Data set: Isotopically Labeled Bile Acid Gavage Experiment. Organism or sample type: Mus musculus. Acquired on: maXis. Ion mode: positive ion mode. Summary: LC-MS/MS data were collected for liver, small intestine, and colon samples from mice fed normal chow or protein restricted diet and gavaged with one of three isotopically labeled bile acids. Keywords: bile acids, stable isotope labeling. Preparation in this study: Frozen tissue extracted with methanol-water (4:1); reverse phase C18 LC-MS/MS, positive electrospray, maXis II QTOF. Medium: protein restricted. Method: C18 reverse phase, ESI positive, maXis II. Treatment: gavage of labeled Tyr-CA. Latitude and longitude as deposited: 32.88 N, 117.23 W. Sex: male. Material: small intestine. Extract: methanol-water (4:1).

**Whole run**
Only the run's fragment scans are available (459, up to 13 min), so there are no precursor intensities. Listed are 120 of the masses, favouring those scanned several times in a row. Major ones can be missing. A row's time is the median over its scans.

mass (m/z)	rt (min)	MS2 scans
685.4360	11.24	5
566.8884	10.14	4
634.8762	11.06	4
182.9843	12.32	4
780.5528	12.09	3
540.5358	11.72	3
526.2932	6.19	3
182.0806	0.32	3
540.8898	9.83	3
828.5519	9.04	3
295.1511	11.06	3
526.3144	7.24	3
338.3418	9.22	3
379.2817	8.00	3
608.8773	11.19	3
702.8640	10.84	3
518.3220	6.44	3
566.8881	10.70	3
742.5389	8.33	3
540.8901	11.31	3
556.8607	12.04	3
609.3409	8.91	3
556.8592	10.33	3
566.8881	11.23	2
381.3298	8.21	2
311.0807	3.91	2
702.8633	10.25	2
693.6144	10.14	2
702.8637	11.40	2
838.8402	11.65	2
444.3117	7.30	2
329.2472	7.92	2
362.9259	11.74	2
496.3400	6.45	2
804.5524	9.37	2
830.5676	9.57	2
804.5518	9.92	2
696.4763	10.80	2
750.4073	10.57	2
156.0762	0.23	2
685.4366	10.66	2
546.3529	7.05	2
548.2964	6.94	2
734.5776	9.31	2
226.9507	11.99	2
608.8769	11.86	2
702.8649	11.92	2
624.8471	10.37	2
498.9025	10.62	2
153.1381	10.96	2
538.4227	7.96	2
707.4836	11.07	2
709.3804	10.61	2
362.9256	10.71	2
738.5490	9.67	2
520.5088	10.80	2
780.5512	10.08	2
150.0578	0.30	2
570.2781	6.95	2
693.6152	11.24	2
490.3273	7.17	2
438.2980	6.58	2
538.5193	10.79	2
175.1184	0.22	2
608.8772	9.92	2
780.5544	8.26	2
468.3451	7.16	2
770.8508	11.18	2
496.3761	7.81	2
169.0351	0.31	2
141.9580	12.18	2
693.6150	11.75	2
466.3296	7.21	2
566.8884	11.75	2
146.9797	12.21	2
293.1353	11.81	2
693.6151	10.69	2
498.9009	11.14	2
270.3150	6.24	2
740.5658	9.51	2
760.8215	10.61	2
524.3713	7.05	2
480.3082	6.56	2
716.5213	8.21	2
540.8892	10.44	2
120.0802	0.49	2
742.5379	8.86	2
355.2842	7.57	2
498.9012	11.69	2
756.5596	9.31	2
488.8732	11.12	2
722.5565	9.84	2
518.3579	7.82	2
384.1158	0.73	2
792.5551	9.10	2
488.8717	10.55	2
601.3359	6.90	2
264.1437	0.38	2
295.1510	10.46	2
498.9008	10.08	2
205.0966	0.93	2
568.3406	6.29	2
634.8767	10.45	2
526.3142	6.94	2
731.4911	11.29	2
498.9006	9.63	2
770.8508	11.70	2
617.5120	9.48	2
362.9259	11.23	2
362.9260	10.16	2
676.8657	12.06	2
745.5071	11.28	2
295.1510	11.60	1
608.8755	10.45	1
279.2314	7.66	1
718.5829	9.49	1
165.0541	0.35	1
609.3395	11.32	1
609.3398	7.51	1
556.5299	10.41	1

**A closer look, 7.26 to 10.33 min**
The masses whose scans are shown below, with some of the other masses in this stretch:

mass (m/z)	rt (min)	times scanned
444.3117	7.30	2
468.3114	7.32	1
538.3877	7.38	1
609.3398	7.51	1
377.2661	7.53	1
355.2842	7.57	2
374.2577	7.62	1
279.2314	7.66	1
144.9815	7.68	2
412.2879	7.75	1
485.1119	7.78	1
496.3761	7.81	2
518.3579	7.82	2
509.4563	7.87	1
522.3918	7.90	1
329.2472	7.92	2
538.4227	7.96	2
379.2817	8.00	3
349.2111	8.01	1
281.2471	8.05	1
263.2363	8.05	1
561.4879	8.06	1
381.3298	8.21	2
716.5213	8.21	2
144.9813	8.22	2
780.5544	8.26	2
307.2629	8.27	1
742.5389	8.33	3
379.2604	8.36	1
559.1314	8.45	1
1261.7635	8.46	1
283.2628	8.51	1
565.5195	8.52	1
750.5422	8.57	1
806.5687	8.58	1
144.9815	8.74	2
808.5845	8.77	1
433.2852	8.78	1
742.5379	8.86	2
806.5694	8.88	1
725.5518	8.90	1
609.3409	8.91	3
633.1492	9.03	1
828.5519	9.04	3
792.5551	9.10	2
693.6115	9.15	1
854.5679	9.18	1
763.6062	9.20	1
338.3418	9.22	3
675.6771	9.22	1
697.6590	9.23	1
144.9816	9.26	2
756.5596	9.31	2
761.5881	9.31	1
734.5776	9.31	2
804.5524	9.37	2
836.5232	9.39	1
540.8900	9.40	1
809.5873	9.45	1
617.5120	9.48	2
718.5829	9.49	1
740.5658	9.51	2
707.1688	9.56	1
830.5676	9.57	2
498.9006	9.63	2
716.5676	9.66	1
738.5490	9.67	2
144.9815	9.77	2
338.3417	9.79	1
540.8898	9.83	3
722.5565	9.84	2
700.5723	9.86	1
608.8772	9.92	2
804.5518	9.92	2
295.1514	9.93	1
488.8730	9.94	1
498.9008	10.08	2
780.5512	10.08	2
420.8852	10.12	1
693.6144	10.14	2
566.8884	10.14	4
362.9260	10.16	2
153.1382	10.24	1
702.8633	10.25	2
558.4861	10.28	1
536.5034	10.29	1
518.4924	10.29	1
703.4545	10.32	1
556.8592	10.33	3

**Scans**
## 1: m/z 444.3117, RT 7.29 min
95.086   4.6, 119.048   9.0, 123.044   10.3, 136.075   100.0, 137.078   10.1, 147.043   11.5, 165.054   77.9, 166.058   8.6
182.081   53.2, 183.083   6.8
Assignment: C27H41NO4, seen as [M+H]+: FA 18:2 amide of tyrosine. (N-acyl amide).
Peak assignments: 182.081: C9H12NO3+ | 165.054: C9H9O3+ | 147.043: C9H7O2+ | 136.075: C8H10NO+ | 123.044: C7H7O2+ | 119.048: C8H7O+ | 95.086: C7H11+

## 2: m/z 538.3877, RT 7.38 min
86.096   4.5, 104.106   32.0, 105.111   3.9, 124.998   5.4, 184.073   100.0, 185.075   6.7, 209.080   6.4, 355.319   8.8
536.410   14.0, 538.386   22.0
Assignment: [M+H]+ of LPC 19:0, C27H56NO7P (rule-based lipid annotation). Branching and the place of the chain on the backbone are not determined.
Peak assignments: 538.386: C27H57NO7P+ (precursor) | 355.319: C22H43O3+ (loss of C5H14NO4P) | 209.080: C11H13O4+ | 184.073: C5H15NO4P+ | 86.096: C5H12N+

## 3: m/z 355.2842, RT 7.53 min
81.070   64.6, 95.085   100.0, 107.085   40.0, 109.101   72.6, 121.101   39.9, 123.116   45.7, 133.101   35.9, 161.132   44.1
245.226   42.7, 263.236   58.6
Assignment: C21H39O4+; most likely C21H38O4 as [M+H]+. No structure assigned. Confidence 0.94.
Peak assignments: 263.236: C18H31O+ (loss of C3H8O3) | 245.226: C18H29+ | 161.132: C12H17+ | 133.101: C10H13+ | 123.116: C9H15+ | 121.101: C9H13+ | 109.101: C8H13+ | 107.085: C8H11+ | 95.085: C7H11+ | 81.070: C6H9+

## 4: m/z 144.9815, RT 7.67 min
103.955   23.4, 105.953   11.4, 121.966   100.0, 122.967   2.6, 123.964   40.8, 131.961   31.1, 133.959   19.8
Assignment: Reads as inorganic or metal-containing ion. Confidence 0.80.

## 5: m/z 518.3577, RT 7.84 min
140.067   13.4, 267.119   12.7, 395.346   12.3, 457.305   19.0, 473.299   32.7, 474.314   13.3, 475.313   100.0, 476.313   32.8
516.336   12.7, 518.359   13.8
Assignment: A weak lead: LPE O-20:0, C25H54NO6P, [M+Na]+. Another ion of the same compound would help confirm this. Confidence 0.82.
Peak assignments: 518.359: C25H54NNaO6P+ (precursor) | 475.313: C23H49NaO6P+ (loss of C2H5N) | 473.299: C23H47NaO6P+ (loss of C2H7N) | 457.305: C23H47NaO5P+ (loss of C2H7NO) | 140.067: C5H11NNaO2+

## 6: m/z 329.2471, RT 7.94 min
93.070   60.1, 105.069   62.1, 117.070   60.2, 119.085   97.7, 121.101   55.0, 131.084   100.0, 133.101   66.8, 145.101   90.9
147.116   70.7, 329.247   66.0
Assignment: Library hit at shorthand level: FA 22:6 | C22H32O2 | [M+H]+. The chain is known only by its carbons and double bonds. Belongs to fatty acid.
Peak assignments: 329.247: C22H33O2+ (precursor) | 147.116: C11H15+ (loss of C11H18O2) | 145.101: C11H13+ (loss of C11H20O2) | 133.101: C10H13+ (loss of C12H20O2) | 131.084: C10H11+ (loss of C12H22O2) | 121.101: C9H13+ | 119.085: C9H11+ | 117.070: C9H9+ | 105.069: C8H9+ | 93.070: C7H9+

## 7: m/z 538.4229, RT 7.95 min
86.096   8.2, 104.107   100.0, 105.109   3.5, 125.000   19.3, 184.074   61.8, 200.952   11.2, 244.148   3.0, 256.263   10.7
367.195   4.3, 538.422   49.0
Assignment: A weak lead: LPC O-20:0, C28H60NO6P, [M+H]+. Confidence 0.67.
Peak assignments: 538.422: C28H61NO6P+ (precursor) | 256.263: C16H34NO+ | 184.074: C5H15NO4P+ | 125.000: C2H6O4P+ | 104.107: C5H14NO+ | 86.096: C5H12N+

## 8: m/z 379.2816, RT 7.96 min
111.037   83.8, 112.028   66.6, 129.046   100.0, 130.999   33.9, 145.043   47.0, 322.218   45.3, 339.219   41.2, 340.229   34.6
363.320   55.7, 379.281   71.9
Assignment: The ion is C21H40NaO4+. Another ion of the same compound would help confirm this. Some main peaks are unassigned, so the spectrum may be mixed.

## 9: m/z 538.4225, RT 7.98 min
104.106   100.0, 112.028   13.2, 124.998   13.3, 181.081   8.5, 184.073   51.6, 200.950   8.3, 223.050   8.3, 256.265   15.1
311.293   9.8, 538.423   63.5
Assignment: A weak lead: LPC O-20:0, C28H60NO6P, [M+H]+. Confidence 0.59.
Peak assignments: 538.423: C28H61NO6P+ (precursor) | 311.293: C20H39O2+ | 184.073: C5H15NO4P+ | 104.106: C5H14NO+

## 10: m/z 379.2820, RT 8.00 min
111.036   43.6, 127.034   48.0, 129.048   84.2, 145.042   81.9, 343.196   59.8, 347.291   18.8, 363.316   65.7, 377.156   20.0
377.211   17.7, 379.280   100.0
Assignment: The ion is C21H40NaO4+. Another ion of the same compound would help confirm this. Some main peaks are unassigned, so the spectrum may be mixed.

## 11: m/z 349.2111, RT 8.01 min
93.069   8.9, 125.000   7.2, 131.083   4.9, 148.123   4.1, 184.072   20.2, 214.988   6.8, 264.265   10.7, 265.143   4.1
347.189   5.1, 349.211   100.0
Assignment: Fragments with one fitting formula: 93.069 C7H9+. No confident formula. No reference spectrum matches.

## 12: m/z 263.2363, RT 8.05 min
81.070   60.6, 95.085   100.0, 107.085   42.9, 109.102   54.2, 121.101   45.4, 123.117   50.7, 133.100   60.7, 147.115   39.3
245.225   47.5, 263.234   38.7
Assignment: The ion is C18H31O+. Confidence 1.00. Likely class: Fatty Acyls. May be an in-source fragment.
Peak assignments: 263.234: C18H31O+ (precursor) | 245.225: C18H29+ (loss of H2O) | 147.115: C11H15+ (loss of C7H16O) | 133.100: C10H13+ (loss of C8H18O) | 123.117: C9H15+ (loss of C9H16O) | 121.101: C9H13+ (loss of C9H18O) | 107.085: C8H11+ (loss of C10H20O) | 95.085: C7H11+ (loss of C11H20O) | 81.070: C6H9+ (loss of C12H22O)

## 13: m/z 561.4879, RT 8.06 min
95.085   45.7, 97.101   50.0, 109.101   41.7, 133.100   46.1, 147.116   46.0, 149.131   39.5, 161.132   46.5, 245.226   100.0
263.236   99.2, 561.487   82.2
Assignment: The ion is C36H65O4+. Confidence 1.00. Likely class: Fatty Acyls.
Peak assignments: 561.487: C36H65O4+ (precursor) | 263.236: C18H31O+ | 245.226: C18H29+ | 161.132: C12H17+ | 149.131: C11H17+ | 147.116: C11H15+ | 133.100: C10H13+ | 109.101: C8H13+ | 97.101: C7H13+ | 95.085: C7H11+

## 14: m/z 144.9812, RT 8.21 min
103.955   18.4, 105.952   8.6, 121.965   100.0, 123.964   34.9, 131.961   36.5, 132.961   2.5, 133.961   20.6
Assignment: Reads as inorganic or metal-containing ion. Confidence 0.80.

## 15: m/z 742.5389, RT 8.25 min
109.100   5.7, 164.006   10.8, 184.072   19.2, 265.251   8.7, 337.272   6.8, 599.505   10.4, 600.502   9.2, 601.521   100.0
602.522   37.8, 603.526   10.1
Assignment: The ion is C41H77NO8P+. A better scan would help confirm this.

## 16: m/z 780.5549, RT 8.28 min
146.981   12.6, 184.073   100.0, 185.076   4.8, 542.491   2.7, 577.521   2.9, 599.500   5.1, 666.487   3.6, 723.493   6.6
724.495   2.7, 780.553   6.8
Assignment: Lipid PC 36:5 (C44H78NO8P, [M+H]+); chains and positions are not fixed. Confidence 0.98.
Peak assignments: 780.553: C44H79NO8P+ (precursor) | 723.493: C41H72O8P+ (loss of C3H7N) | 599.500: C39H67O4+ (loss of C5H12NO4P) | 184.073: C5H15NO4P+

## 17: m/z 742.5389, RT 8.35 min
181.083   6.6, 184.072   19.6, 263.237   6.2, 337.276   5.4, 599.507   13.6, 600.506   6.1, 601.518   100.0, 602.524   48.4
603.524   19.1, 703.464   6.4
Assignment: The ion is C41H77NO8P+. Confidence 0.98. Likely class: Glycerophospholipids.
Peak assignments: 601.518: C39H69O4+ (loss of C2H8NO4P) | 184.072: C5H15NO4P+

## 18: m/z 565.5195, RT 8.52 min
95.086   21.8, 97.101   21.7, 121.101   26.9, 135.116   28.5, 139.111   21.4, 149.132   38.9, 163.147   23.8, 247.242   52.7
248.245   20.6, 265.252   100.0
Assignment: The ion is C36H69O4+. Confidence 1.00. Likely class: Fatty Acyls.
Peak assignments: 265.252: C18H33O+ | 247.242: C18H31+ | 163.147: C12H19+ | 149.132: C11H17+ | 139.111: C9H15O+ | 135.116: C10H15+ | 121.101: C9H13+ | 97.101: C7H13+ | 95.086: C7H11+

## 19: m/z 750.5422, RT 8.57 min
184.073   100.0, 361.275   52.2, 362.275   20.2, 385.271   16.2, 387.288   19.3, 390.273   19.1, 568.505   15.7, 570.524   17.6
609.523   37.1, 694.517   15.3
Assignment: The ion is C43H77NO7P+. Confidence 0.99. Likely class: Glycerophospholipids.
Peak assignments: 694.517: C40H73NO6P+ (loss of C3H4O) | 609.523: C41H69O3+ (loss of C2H8NO4P) | 570.524: C38H68NO2+ (loss of C5H9O5P) | 568.505: C38H66NO2+ (loss of C5H11O5P) | 387.288: C25H39O3+ | 361.275: C26H35N+• | 184.073: C5H15NO4P+

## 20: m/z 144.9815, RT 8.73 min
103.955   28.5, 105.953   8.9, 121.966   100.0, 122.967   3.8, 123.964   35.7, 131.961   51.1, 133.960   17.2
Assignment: Reads as inorganic or metal-containing ion. Confidence 0.80.

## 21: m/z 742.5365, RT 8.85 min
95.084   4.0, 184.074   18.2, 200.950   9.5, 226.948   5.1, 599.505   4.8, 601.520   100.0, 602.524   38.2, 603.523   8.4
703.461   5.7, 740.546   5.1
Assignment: The ion is C41H77NO8P+. Confidence 0.97. Likely class: Glycerophospholipids. A better scan would help confirm this.
Peak assignments: 95.084: C7H11+

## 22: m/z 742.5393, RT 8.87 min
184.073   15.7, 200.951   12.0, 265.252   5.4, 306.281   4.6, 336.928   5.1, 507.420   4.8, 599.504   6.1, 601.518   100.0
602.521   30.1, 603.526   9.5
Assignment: The ion is C41H77NO8P+. Confidence 0.99. Likely class: Glycerophospholipids.
Peak assignments: 601.518: C39H69O4+ (loss of C2H8NO4P) | 265.252: C18H33O+ | 184.073: C5H15NO4P+

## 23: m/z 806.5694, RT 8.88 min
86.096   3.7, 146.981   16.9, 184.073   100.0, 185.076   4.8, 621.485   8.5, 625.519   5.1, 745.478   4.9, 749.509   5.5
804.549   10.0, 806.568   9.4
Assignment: C46H81NO8P+; most likely C46H80NO8P as [M+H]+. No structure assigned. Confidence 0.94. Likely class: Glycerophospholipids.
Peak assignments: 806.568: C46H81NO8P+ (precursor) | 749.509: C43H74O8P+ (loss of C3H7N) | 184.073: C5H15NO4P+

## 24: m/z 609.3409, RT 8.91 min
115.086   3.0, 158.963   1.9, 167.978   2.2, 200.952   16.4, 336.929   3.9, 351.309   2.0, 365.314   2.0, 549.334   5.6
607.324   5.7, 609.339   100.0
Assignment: Fragments with one fitting formula: 115.086 C5H11N2O+. No confident formula. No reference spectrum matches.

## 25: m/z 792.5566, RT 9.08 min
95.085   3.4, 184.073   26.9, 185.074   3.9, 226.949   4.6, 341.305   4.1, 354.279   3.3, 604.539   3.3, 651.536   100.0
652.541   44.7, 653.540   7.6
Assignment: The ion is C45H79NO8P+.

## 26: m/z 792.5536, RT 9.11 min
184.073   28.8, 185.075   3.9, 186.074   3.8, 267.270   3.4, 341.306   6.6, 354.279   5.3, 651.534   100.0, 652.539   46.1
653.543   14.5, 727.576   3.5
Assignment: The ion is C45H79NO8P+. Confidence 1.00. Likely class: Glycerophospholipids.
Peak assignments: 651.534: C43H71O4+ (loss of C2H8NO4P) | 354.279: C24H36NO+ | 184.073: C5H15NO4P+

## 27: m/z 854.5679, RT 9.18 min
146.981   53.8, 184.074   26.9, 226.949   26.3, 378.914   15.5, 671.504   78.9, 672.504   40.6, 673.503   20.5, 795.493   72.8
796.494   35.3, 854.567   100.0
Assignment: C48H82NNaO8P+; most likely C48H82NO8P as [M+Na]+. No structure assigned. Confidence 0.92. Likely class: Glycerophospholipids.
Peak assignments: 854.567: C48H82NNaO8P+ (precursor) | 795.493: C45H73NaO8P+ (loss of C3H9N) | 671.504: C45H67O4+ | 146.981: C2H5NaO4P+

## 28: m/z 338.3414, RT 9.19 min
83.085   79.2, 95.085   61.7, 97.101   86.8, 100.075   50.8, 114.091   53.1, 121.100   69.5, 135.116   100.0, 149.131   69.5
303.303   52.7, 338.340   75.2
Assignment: The ion is C22H44NO+. Confidence 1.00. Likely class: Fatty Acyls.
Peak assignments: 338.340: C22H44NO+ (precursor) | 303.303: C22H39+ (loss of H2O + NH3) | 149.131: C11H17+ | 135.116: C10H15+ | 121.100: C9H13+ | 114.091: C6H12NO+ | 100.075: C5H10NO+ | 97.101: C7H13+ | 95.085: C7H11+ | 83.085: C6H11+

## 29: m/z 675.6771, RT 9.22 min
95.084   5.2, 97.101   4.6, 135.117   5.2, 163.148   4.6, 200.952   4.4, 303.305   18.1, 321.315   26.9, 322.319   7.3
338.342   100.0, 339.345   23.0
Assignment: The ion is C44H87N2O2+. Confidence 1.00. Likely class: Fatty Acyls.
Peak assignments: 338.342: C22H44NO+ | 321.315: C22H41O+ | 303.305: C22H39+ | 163.148: C12H19+ | 135.117: C10H15+ | 97.101: C7H13+

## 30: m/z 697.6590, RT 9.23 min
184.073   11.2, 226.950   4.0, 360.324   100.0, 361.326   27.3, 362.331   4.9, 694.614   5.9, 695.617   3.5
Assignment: The ion is C44H86N2NaO2+. Confidence 0.99.

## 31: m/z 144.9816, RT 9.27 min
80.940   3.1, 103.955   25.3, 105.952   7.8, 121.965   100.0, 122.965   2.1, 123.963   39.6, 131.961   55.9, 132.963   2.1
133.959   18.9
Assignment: Reads as inorganic or metal-containing ion. Confidence 0.80.

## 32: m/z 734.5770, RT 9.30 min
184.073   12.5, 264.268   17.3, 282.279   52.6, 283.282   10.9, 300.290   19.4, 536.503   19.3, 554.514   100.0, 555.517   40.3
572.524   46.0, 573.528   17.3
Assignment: C40H80NO10+; most likely C40H79NO10 as [M+H]+. No structure assigned. Confidence 0.99. Likely class: Sphingolipids.
Peak assignments: 572.524: C34H70NO5+ (loss of C6H10O5) | 554.514: C34H68NO4+ (loss of C6H12O6) | 536.503: C34H66NO3+ (loss of C6H14O7) | 300.290: C18H38NO2+ | 282.279: C18H36NO+ | 264.268: C18H34N+

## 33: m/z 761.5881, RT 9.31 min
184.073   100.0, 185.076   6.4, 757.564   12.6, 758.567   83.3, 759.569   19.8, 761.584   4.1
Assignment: Best ion formula, uncertain: C42H83NO8P+. The selected precursor is its M+1 isotope peak.

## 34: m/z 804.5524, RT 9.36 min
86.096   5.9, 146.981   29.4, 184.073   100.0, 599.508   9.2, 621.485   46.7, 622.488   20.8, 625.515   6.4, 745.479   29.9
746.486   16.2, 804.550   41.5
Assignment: The ion is C44H80NNaO8P+. Confidence 0.98. Likely class: Glycerophospholipids.
Peak assignments: 804.550: C44H80NNaO8P+ (precursor) | 746.486: C41H72NaO8P+• | 146.981: C2H5NaO4P+ | 86.096: C5H12N+

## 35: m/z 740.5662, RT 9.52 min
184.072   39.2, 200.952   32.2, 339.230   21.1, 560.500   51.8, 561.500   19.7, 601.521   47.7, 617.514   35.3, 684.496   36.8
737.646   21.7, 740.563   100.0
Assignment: Mass differences fit C6H12O6 to 560.500. No confident formula. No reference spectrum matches.

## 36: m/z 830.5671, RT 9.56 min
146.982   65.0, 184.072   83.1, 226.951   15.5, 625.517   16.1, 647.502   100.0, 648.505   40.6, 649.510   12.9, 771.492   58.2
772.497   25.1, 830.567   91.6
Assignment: Lipid PC 38:5 (C46H82NO8P, [M+Na]+); chains and positions are not fixed. Confidence 0.93.
Peak assignments: 830.567: C46H82NNaO8P+ (precursor) | 771.492: C43H73NaO8P+ (loss of C3H9N) | 647.502: C43H67O4+ | 146.982: C2H5NaO4P+

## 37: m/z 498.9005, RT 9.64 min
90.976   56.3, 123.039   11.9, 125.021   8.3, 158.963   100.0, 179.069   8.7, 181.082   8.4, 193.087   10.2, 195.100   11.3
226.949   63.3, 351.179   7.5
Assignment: Reads as salt cluster ion. Confidence 0.64.

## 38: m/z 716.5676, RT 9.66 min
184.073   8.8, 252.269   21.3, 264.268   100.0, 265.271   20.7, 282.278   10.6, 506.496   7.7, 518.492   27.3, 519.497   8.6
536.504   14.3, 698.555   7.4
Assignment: C40H78NO9+; most likely C40H77NO9 as [M+H]+. No structure assigned. Confidence 1.00. Likely class: Sphingolipids.
Peak assignments: 698.555: C40H76NO8+ (loss of H2O) | 536.504: C34H66NO3+ (loss of C6H12O6) | 518.492: C34H64NO2+ (loss of C6H14O7) | 282.278: C18H36NO+ | 264.268: C18H34N+ | 252.269: C17H34N+

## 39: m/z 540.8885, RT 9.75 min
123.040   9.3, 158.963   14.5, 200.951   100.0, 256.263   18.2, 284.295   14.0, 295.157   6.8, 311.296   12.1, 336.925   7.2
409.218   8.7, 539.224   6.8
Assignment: Reads as inorganic or metal-containing ion. A better scan would help confirm this. Confidence 0.78.

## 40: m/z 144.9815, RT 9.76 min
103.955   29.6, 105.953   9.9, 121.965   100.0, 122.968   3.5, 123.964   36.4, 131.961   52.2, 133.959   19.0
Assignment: Reads as inorganic or metal-containing ion. Confidence 0.80.

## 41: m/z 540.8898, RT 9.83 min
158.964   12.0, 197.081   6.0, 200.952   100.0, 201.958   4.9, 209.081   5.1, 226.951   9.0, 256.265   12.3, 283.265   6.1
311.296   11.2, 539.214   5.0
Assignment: Reads as inorganic or metal-containing ion. Confidence 0.80.

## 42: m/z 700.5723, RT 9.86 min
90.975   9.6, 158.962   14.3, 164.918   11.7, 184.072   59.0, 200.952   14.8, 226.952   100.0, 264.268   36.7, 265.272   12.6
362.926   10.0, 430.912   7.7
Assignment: Lipid: HexCer 18:1;O2/16:0 (C40H77NO8, [M+H]+).
Peak assignments: 264.268: C18H34N+

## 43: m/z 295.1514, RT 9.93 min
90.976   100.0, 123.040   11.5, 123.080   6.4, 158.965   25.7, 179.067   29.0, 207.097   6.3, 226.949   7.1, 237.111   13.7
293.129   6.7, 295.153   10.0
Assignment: Fragments with one fitting formula: 123.080 C8H11O+. No confident formula. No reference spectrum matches.

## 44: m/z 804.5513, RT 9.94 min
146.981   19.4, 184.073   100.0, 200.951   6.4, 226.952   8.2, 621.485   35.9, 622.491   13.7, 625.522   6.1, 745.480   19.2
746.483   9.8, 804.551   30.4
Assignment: Lipid PC 38:7 (C46H78NO8P, [M+H]+); chains and positions are not fixed. Confidence 0.92.
Peak assignments: 804.551: C46H79NO8P+ (precursor) | 745.480: C43H70O8P+ (loss of C3H9N) | 184.073: C5H15NO4P+

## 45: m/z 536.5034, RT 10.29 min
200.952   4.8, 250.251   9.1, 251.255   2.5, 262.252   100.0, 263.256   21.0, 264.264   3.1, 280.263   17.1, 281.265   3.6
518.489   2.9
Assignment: A weak lead: Cer 34:2;O2, C34H65NO3, [M+H]+. Confidence 0.54.
Peak assignments: 280.263: C18H34NO+ | 262.252: C18H32N+ | 250.251: C17H32N+

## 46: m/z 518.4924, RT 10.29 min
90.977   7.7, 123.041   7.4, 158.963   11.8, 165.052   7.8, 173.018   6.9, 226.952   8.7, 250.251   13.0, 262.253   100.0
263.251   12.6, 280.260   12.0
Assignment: Elutes with scan 45, and the two masses fit one molecule, C34H65NO3, as [M+H]+ there and [M+H-H2O]+ here. So this ion is probably C34H64NO2+.
Peak assignments: 262.253: C18H32N+ | 250.251: C17H32N+

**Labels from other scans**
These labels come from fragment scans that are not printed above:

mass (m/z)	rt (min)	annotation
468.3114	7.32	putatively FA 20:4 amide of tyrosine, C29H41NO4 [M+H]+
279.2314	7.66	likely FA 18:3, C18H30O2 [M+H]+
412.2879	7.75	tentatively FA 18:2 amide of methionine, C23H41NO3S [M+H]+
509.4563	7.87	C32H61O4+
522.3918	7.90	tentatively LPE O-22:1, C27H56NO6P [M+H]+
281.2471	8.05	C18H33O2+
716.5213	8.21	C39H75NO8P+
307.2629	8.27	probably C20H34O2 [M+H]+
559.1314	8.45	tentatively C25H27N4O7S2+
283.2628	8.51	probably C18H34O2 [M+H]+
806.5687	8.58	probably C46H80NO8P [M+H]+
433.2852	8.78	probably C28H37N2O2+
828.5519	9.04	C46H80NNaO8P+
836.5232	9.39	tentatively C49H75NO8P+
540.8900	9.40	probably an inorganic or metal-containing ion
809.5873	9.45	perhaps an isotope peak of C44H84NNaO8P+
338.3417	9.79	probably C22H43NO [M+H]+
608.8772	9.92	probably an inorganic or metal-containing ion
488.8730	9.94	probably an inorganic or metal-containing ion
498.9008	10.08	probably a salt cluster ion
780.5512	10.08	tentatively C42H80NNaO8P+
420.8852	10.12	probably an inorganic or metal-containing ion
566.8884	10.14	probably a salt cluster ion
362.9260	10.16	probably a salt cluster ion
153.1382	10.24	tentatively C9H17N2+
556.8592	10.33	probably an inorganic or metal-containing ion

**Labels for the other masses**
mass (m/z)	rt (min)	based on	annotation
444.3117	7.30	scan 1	putatively FA 18:2 amide of tyrosine, C27H41NO4 [M+H]+
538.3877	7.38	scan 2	LPC 19:0, C27H56NO7P [M+H]+
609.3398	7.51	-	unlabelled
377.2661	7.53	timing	probably [M+Na]+ of the molecule that gives 355.2842 (C21H38O4)
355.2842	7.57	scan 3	probably C21H38O4 [M+H]+
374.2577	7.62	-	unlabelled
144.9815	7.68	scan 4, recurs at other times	probably an inorganic or metal-containing ion (perhaps background, or a peak's tail)
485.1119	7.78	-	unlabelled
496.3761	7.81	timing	probably [M+H]+ of the molecule that gives 518.3579 (tentatively LPE O-20:0)
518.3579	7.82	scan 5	tentatively LPE O-20:0, C25H54NO6P [M+Na]+
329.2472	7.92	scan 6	putatively FA 22:6, C22H32O2 [M+H]+
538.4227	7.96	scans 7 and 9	tentatively LPC O-20:0, C28H60NO6P [M+H]+
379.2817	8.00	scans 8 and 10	probably C21H40NaO4+ (the spectrum may be mixed)
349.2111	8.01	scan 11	unlabelled
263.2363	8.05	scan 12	C18H31O+
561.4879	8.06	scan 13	C36H65O4+
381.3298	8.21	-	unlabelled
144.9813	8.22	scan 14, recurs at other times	probably an inorganic or metal-containing ion (perhaps background, or a peak's tail)
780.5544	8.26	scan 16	PC 36:5, C44H78NO8P [M+H]+
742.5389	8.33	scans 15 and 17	probably C41H77NO8P+
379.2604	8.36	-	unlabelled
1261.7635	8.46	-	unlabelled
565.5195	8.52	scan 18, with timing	probably [2M+H]+ of the molecule that gives 283.2628 (C18H34O2)
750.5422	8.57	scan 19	C43H77NO7P+
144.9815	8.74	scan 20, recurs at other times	probably an inorganic or metal-containing ion (perhaps background, or a peak's tail)
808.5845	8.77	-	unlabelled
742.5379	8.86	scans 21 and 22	probably C41H77NO8P+
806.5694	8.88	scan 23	probably C46H80NO8P [M+H]+
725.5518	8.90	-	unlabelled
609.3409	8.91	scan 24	unlabelled
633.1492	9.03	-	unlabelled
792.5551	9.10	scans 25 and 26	probably C45H79NO8P+
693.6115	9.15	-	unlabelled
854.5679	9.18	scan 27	probably C48H82NO8P [M+Na]+
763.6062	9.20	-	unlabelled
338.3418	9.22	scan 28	C22H44NO+
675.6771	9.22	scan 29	C44H87N2O2+
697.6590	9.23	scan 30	C44H86N2NaO2+
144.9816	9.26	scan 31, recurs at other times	probably an inorganic or metal-containing ion (perhaps background, or a peak's tail)
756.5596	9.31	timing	probably [M+Na]+ of the molecule that gives 734.5776 (C40H79NO10)
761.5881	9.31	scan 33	perhaps an isotope peak of C42H83NO8P+
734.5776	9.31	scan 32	probably C40H79NO10 [M+H]+
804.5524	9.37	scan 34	C44H80NNaO8P+
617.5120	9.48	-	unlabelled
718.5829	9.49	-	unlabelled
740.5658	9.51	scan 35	unlabelled
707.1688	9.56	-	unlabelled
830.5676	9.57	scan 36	PC 38:5, C46H82NO8P [M+Na]+
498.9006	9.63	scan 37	probably a salt cluster ion
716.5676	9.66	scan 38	probably C40H77NO9 [M+H]+
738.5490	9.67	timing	probably [M+Na]+ of the molecule that gives 716.5676 (C40H77NO9)
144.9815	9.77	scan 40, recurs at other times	probably an inorganic or metal-containing ion (perhaps background, or a peak's tail)
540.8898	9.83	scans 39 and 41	probably an inorganic or metal-containing ion
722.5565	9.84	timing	probably [M+Na]+ of the molecule that gives 700.5723 (HexCer 18:1;O2/16:0)
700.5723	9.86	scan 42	HexCer 18:1;O2/16:0, C40H77NO8 [M+H]+
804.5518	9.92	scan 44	PC 38:7, C46H78NO8P [M+H]+
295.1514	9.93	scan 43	unlabelled
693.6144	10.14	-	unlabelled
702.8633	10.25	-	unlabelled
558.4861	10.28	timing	probably [M+Na]+ of the molecule that gives 536.5034 (tentatively Cer 34:2;O2)
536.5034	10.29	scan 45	tentatively Cer 34:2;O2, C34H65NO3 [M+H]+
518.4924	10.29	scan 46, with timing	probably [M+H-H2O]+ of the molecule that gives 536.5034 (tentatively Cer 34:2;O2)
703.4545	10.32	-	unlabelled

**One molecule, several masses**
- At 7.57 min, 2 masses probably come from one molecule, C21H38O4: 355.2842 [M+H]+ and 377.2661 [M+Na]+.
- At 7.82 min, 2 masses probably come from one molecule, tentatively LPE O-20:0 (C25H54NO6P): 518.3579 [M+Na]+ and 496.3761 [M+H]+.
- At 8.51 min, 2 masses probably come from one molecule, C18H34O2: 283.2628 [M+H]+ and 565.5195 [2M+H]+.
- At 9.31 min, 2 masses probably come from one molecule, C40H79NO10: 734.5776 [M+H]+ and 756.5596 [M+Na]+.
- At 9.66 min, 2 masses probably come from one molecule, C40H77NO9: 716.5676 [M+H]+ and 738.5490 [M+Na]+.
- At 9.86 min, 2 masses probably come from one molecule, HexCer 18:1;O2/16:0 (C40H77NO8): 700.5723 [M+H]+ and 722.5565 [M+Na]+.
- At 10.29 min, 3 masses probably come from one molecule, tentatively Cer 34:2;O2 (C34H65NO3): 536.5034 [M+H]+, 558.4861 [M+Na]+ and 518.4924 [M+H-H2O]+.